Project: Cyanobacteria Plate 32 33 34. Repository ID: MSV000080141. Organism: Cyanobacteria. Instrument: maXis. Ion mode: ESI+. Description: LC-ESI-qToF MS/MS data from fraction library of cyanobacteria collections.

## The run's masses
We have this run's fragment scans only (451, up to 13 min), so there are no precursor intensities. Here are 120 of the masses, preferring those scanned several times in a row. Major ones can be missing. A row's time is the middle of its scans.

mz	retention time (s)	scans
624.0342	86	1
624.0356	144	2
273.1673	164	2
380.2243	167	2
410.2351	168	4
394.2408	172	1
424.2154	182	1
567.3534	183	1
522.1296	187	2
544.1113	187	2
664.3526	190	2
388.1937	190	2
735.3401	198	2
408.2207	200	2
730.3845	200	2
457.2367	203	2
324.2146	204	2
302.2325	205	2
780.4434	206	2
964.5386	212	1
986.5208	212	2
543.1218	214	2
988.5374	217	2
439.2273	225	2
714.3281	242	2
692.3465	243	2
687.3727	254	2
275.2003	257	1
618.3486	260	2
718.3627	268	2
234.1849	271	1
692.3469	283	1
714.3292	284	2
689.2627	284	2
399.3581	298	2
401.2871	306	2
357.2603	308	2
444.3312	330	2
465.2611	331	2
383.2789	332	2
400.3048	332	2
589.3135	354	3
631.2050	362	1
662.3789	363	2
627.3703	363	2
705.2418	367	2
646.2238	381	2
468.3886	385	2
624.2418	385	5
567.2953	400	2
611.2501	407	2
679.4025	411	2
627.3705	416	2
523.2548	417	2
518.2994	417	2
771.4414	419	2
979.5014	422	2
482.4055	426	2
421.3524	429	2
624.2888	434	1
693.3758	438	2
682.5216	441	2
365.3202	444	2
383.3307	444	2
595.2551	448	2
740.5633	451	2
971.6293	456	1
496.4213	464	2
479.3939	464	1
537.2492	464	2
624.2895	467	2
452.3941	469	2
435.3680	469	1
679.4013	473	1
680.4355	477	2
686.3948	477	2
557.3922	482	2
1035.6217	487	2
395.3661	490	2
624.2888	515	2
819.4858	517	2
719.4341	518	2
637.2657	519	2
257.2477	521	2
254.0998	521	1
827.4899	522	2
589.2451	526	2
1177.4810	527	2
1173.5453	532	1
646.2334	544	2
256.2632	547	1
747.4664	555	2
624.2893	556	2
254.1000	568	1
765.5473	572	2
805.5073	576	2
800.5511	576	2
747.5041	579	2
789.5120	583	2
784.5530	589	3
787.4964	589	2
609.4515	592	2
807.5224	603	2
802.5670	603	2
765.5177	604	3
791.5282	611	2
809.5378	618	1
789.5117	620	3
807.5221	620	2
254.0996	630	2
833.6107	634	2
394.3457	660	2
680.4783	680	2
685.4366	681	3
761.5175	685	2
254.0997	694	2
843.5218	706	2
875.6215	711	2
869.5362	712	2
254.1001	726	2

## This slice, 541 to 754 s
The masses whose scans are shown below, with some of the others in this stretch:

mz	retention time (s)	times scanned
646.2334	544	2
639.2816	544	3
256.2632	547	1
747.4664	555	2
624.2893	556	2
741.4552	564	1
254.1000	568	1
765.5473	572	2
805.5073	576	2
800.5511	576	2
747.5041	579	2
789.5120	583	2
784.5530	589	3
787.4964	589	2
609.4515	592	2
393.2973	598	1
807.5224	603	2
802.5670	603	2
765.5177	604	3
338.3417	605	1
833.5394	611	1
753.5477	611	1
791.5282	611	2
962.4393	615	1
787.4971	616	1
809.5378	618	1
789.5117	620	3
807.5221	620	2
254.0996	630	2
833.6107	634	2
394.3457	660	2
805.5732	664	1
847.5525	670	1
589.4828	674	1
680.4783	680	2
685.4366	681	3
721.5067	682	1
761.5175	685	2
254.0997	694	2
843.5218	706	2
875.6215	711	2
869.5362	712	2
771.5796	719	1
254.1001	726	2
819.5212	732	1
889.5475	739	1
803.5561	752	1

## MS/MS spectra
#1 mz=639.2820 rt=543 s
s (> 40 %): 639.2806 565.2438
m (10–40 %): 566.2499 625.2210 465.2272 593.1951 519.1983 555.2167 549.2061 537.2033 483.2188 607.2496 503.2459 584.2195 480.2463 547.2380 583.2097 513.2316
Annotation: C36H39N4O7+; most likely C36H38N4O7 as [M+H]+. No structure assigned.
Peak assignments:
519.1983 = C28H29N3O7+•
537.2033 = C32H29N2O6+
547.2380 = C35H33NO5+•
549.2061 = C36H27N3O3+•
555.2167 = C35H29N3O4+•
565.2438 = C33H33N4O5+ (loss of C3H6O2)
566.2499 = C35H36NO6+ (loss of CH3N3O)
639.2806 = precursor

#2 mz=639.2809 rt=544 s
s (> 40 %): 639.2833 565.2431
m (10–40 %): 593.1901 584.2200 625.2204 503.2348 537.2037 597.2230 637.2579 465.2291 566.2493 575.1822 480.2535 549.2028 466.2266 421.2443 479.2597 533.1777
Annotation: C36H39N4O7+; most likely C36H38N4O7 as [M+H]+. No structure assigned. A better scan would help confirm this.
Peak assignments:
466.2266 = C33H28N3+
479.2597 = C33H35O3+
480.2535 = C32H34NO3+
503.2348 = C33H31N2O3+
537.2037 = C32H29N2O6+
549.2028 = C33H29N2O6+ (loss of C3H10N2O)
565.2431 = C33H33N4O5+ (loss of C3H6O2)
639.2833 = precursor

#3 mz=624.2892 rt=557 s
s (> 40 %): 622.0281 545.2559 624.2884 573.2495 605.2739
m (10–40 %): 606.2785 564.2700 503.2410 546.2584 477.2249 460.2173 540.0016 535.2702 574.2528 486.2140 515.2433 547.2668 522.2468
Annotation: Precursor loses H2O to 606.2785, C2H4O2 to 564.2700. No confident formula. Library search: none.

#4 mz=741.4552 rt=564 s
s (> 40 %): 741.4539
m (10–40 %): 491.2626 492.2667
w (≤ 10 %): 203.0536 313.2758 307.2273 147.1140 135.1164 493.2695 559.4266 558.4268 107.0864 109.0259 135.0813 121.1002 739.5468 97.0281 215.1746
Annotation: Ion formula probably C41H66NaO10+.
Peak assignments:
97.0281 = C5H5O2+
107.0864 = C8H11+
109.0259 = C4H6NaO2+
121.1002 = C9H13+
135.0813 = C9H11O+
135.1164 = C10H15+
307.2273 = C19H31O3+
492.2667 = C25H41NaO8+•
741.4539 = precursor

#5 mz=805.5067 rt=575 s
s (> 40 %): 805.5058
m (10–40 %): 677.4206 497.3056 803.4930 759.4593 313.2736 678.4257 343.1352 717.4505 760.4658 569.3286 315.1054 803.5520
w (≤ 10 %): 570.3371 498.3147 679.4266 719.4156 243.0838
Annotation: C43H74NaO12+; most likely C43H74O12 as [M+Na]+. No structure assigned.
Peak assignments:
243.0838 = C9H16NaO6+
313.2736 = C19H37O3+
343.1352 = C14H24NaO8+
497.3056 = C25H46NaO8+
677.4206 = C36H62NaO10+
717.4505 = C39H66NaO10+ (loss of C4H8O2)
805.5058 = precursor

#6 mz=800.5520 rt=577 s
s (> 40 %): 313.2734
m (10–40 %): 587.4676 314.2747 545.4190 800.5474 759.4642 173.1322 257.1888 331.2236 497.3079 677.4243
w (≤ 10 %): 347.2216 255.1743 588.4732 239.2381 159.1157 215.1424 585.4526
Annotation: Comes out with scan 5, and the two masses fit one molecule, C43H74O12, as [M+Na]+ there and [M+NH4]+ here. That would make the ion C43H78NO12+.
Peak assignments:
159.1157 = C12H15+
173.1322 = C13H17+
215.1424 = C15H19O+
239.2381 = C16H31O+
255.1743 = C18H23O+
257.1888 = C18H25O+
313.2734 = C19H37O3+
347.2216 = C21H31O4+
497.3079 = C27H45O8+
545.4190 = C34H57O5+
587.4676 = C37H63O5+
800.5474 = precursor

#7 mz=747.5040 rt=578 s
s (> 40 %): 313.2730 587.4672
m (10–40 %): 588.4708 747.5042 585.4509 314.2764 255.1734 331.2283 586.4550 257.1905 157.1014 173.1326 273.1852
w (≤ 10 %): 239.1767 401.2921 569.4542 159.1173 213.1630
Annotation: Ion formula probably C43H71O10+. This ion alone may not settle the call.
Peak assignments:
157.1014 = C12H13+
159.1173 = C12H15+
173.1326 = C13H17+
213.1630 = C16H21+
255.1734 = C18H23O+
257.1905 = C18H25O+
273.1852 = C18H25O2+
313.2730 = C19H37O3+
331.2283 = C21H31O3+
401.2921 = C22H41O6+
569.4542 = C37H61O4+
585.4509 = C37H61O5+
586.4550 = C37H62O5+•
587.4672 = C37H63O5+
588.4708 = C37H64O5+•
747.5042 = precursor

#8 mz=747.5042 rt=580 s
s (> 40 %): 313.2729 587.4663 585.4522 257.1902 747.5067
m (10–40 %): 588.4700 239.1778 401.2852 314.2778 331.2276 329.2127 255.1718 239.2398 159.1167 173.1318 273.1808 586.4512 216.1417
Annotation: Ion formula probably C43H71O10+. This ion alone may not settle the call.
Peak assignments:
159.1167 = C12H15+
173.1318 = C13H17+
239.1778 = C18H23+
257.1902 = C18H25O+
313.2729 = C19H37O3+
329.2127 = C21H29O3+
331.2276 = C21H31O3+
401.2852 = C29H37O+
585.4522 = C37H61O5+
587.4663 = C37H63O5+
747.5067 = precursor

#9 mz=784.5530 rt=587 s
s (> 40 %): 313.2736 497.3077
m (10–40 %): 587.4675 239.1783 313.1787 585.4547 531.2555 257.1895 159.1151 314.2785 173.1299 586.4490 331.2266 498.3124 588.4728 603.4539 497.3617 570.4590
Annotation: No confident formula. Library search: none.

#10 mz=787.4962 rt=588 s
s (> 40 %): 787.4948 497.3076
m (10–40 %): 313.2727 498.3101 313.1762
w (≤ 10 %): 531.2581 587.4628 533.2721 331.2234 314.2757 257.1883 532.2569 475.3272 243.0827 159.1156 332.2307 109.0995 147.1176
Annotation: Small ions: 147.1176 C11H15+. No confident formula. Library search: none.

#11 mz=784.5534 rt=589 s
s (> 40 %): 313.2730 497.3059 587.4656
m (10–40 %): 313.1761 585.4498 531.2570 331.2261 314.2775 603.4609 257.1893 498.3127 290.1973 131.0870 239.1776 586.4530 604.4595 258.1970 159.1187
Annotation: No confident formula. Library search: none.

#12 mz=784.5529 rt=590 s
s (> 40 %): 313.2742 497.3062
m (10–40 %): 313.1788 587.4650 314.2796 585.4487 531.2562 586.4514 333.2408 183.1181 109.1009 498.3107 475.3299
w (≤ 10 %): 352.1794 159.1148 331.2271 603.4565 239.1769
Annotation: Small ions: 109.1009 C8H13+. No confident formula. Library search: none.

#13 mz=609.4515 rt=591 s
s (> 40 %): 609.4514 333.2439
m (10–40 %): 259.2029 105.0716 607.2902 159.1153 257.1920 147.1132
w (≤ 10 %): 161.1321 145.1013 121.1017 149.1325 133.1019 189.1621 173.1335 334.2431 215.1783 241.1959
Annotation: Ion formula probably C39H61O5+.
Peak assignments:
121.1017 = C9H13+
133.1019 = C10H13+
145.1013 = C11H13+
149.1325 = C11H17+
161.1321 = C12H17+
173.1335 = C13H17+
215.1783 = C16H23+
241.1959 = C18H25+
333.2439 = C21H33O3+
609.4514 = precursor

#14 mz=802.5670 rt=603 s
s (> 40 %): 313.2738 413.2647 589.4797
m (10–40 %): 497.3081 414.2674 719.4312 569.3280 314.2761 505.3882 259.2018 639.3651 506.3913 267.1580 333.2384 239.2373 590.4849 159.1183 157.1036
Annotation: No confident formula. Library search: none.

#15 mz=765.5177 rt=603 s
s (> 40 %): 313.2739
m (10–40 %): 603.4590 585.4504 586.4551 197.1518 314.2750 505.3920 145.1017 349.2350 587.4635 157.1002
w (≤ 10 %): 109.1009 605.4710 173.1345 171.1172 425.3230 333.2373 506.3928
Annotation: Ion formula probably C43H73O11+.
Peak assignments:
109.1009 = C8H13+
145.1017 = C11H13+
157.1002 = C12H13+
171.1172 = C13H15+
313.2739 = C19H37O3+
349.2350 = C21H33O4+
425.3230 = C25H45O5+
585.4504 = C37H61O5+
586.4551 = C37H62O5+•
587.4635 = C37H63O5+
603.4590 = C37H63O6+

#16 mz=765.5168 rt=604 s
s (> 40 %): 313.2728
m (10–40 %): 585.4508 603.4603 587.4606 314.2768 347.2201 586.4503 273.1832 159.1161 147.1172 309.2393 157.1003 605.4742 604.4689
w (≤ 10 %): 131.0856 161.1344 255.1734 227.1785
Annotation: Precursor loses C6H10O5 to 603.4603, C6H12O6 to 585.4508. Small ions: 159.1161 C12H15+, 147.1172 C11H15+, 131.0856 C10H11+. No confident formula. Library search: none.

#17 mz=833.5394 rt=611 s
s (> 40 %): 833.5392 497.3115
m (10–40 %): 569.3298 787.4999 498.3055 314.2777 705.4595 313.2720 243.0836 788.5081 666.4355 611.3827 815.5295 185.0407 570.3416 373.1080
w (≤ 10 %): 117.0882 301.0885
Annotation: Precursor loses H2O to 815.5295, C2H6O to 787.4999. No confident formula. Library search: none.

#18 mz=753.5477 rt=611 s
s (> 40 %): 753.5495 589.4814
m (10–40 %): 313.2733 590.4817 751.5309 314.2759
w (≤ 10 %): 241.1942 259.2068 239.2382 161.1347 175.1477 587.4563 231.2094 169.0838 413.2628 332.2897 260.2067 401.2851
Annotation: No confident formula. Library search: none.

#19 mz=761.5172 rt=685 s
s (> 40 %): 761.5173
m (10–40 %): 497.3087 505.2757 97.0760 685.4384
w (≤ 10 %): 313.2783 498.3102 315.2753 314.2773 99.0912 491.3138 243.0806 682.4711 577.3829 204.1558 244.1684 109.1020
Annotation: Small ions: 109.1020 C8H13+, 99.0912 C5H11N2+, 97.0760 C5H9N2+. No confident formula. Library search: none.

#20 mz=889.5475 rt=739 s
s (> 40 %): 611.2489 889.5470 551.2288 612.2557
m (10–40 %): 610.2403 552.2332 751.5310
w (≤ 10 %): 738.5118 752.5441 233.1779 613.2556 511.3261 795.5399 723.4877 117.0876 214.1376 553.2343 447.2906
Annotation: C54H73N4O7+; most likely C54H72N4O7 as [M+H]+. No structure assigned. Class: Tetrapyrroles and derivatives.
Peak assignments:
447.2906 = C30H39O3+
511.3261 = C29H43N4O4+
551.2288 = C32H31N4O5+
610.2403 = C34H34N4O7+•
611.2489 = C34H35N4O7+
612.2557 = C34H36N4O7+•
752.5441 = C53H70NO2+
889.5470 = precursor

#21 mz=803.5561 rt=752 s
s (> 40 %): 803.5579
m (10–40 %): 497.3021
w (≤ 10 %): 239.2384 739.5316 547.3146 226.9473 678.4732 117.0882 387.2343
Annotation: Tentatively the lipid PS 36:3 (C42H76NO10P, [M+NH4]+).
Peak assignments:
239.2384 = C16H31O+
497.3021 = C27H46O6P+
547.3146 = C26H48N2O8P+
678.4732 = C35H69NO9P+
803.5579 = precursor

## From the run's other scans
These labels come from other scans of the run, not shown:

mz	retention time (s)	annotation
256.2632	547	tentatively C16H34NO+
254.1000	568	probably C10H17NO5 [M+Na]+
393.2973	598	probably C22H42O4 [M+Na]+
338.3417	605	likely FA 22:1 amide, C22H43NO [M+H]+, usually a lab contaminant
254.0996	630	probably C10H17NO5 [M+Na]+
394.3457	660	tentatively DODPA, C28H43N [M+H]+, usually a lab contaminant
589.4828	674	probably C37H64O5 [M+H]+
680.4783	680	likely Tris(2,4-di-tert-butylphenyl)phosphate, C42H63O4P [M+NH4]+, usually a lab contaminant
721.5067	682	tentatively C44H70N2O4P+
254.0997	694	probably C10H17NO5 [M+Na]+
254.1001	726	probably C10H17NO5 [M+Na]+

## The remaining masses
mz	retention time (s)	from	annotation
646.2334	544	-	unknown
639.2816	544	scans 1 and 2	probably C36H38N4O7 [M+H]+
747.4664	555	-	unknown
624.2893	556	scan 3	unknown
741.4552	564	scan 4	tentatively C41H66NaO10+
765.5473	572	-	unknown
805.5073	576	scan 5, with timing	probably [M+Na]+ of the molecule that gives 800.5511 (C43H74O12)
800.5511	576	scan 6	probably C43H74O12 [M+NH4]+
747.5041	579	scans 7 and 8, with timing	probably [M+H-2H2O]+ of the molecule that gives 800.5511 (C43H74O12)
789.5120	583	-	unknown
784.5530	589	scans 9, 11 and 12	unknown
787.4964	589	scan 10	unknown
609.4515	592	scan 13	tentatively C39H61O5+
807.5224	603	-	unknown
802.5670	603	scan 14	unknown
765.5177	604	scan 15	tentatively C43H73O11+
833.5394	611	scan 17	unknown
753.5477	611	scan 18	unknown
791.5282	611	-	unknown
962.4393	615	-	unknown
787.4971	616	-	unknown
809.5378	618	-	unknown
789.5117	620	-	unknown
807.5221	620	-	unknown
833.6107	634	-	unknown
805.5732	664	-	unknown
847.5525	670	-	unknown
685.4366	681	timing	probably [M+Na]+ of the molecule that gives 680.4783 (likely Tris(2,4-di-tert-butylphenyl)phosphate), usually a lab contaminant
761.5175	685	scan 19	unknown
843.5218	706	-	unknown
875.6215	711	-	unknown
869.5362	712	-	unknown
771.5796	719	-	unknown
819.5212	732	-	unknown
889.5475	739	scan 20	probably C54H72N4O7 [M+H]+
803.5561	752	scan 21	tentatively PS 36:3, C42H76NO10P [M+NH4]+

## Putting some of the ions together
- At 576 s, 3 masses probably come from one molecule, C43H74O12: 800.5511 [M+NH4]+, 805.5073 [M+Na]+ and 747.5041 [M+H-2H2O]+.
- At 680 s, 2 masses probably come from one molecule, likely Tris(2,4-di-tert-butylphenyl)phosphate (C42H63O4P), usually a lab contaminant: 680.4783 [M+NH4]+ and 685.4366 [M+Na]+.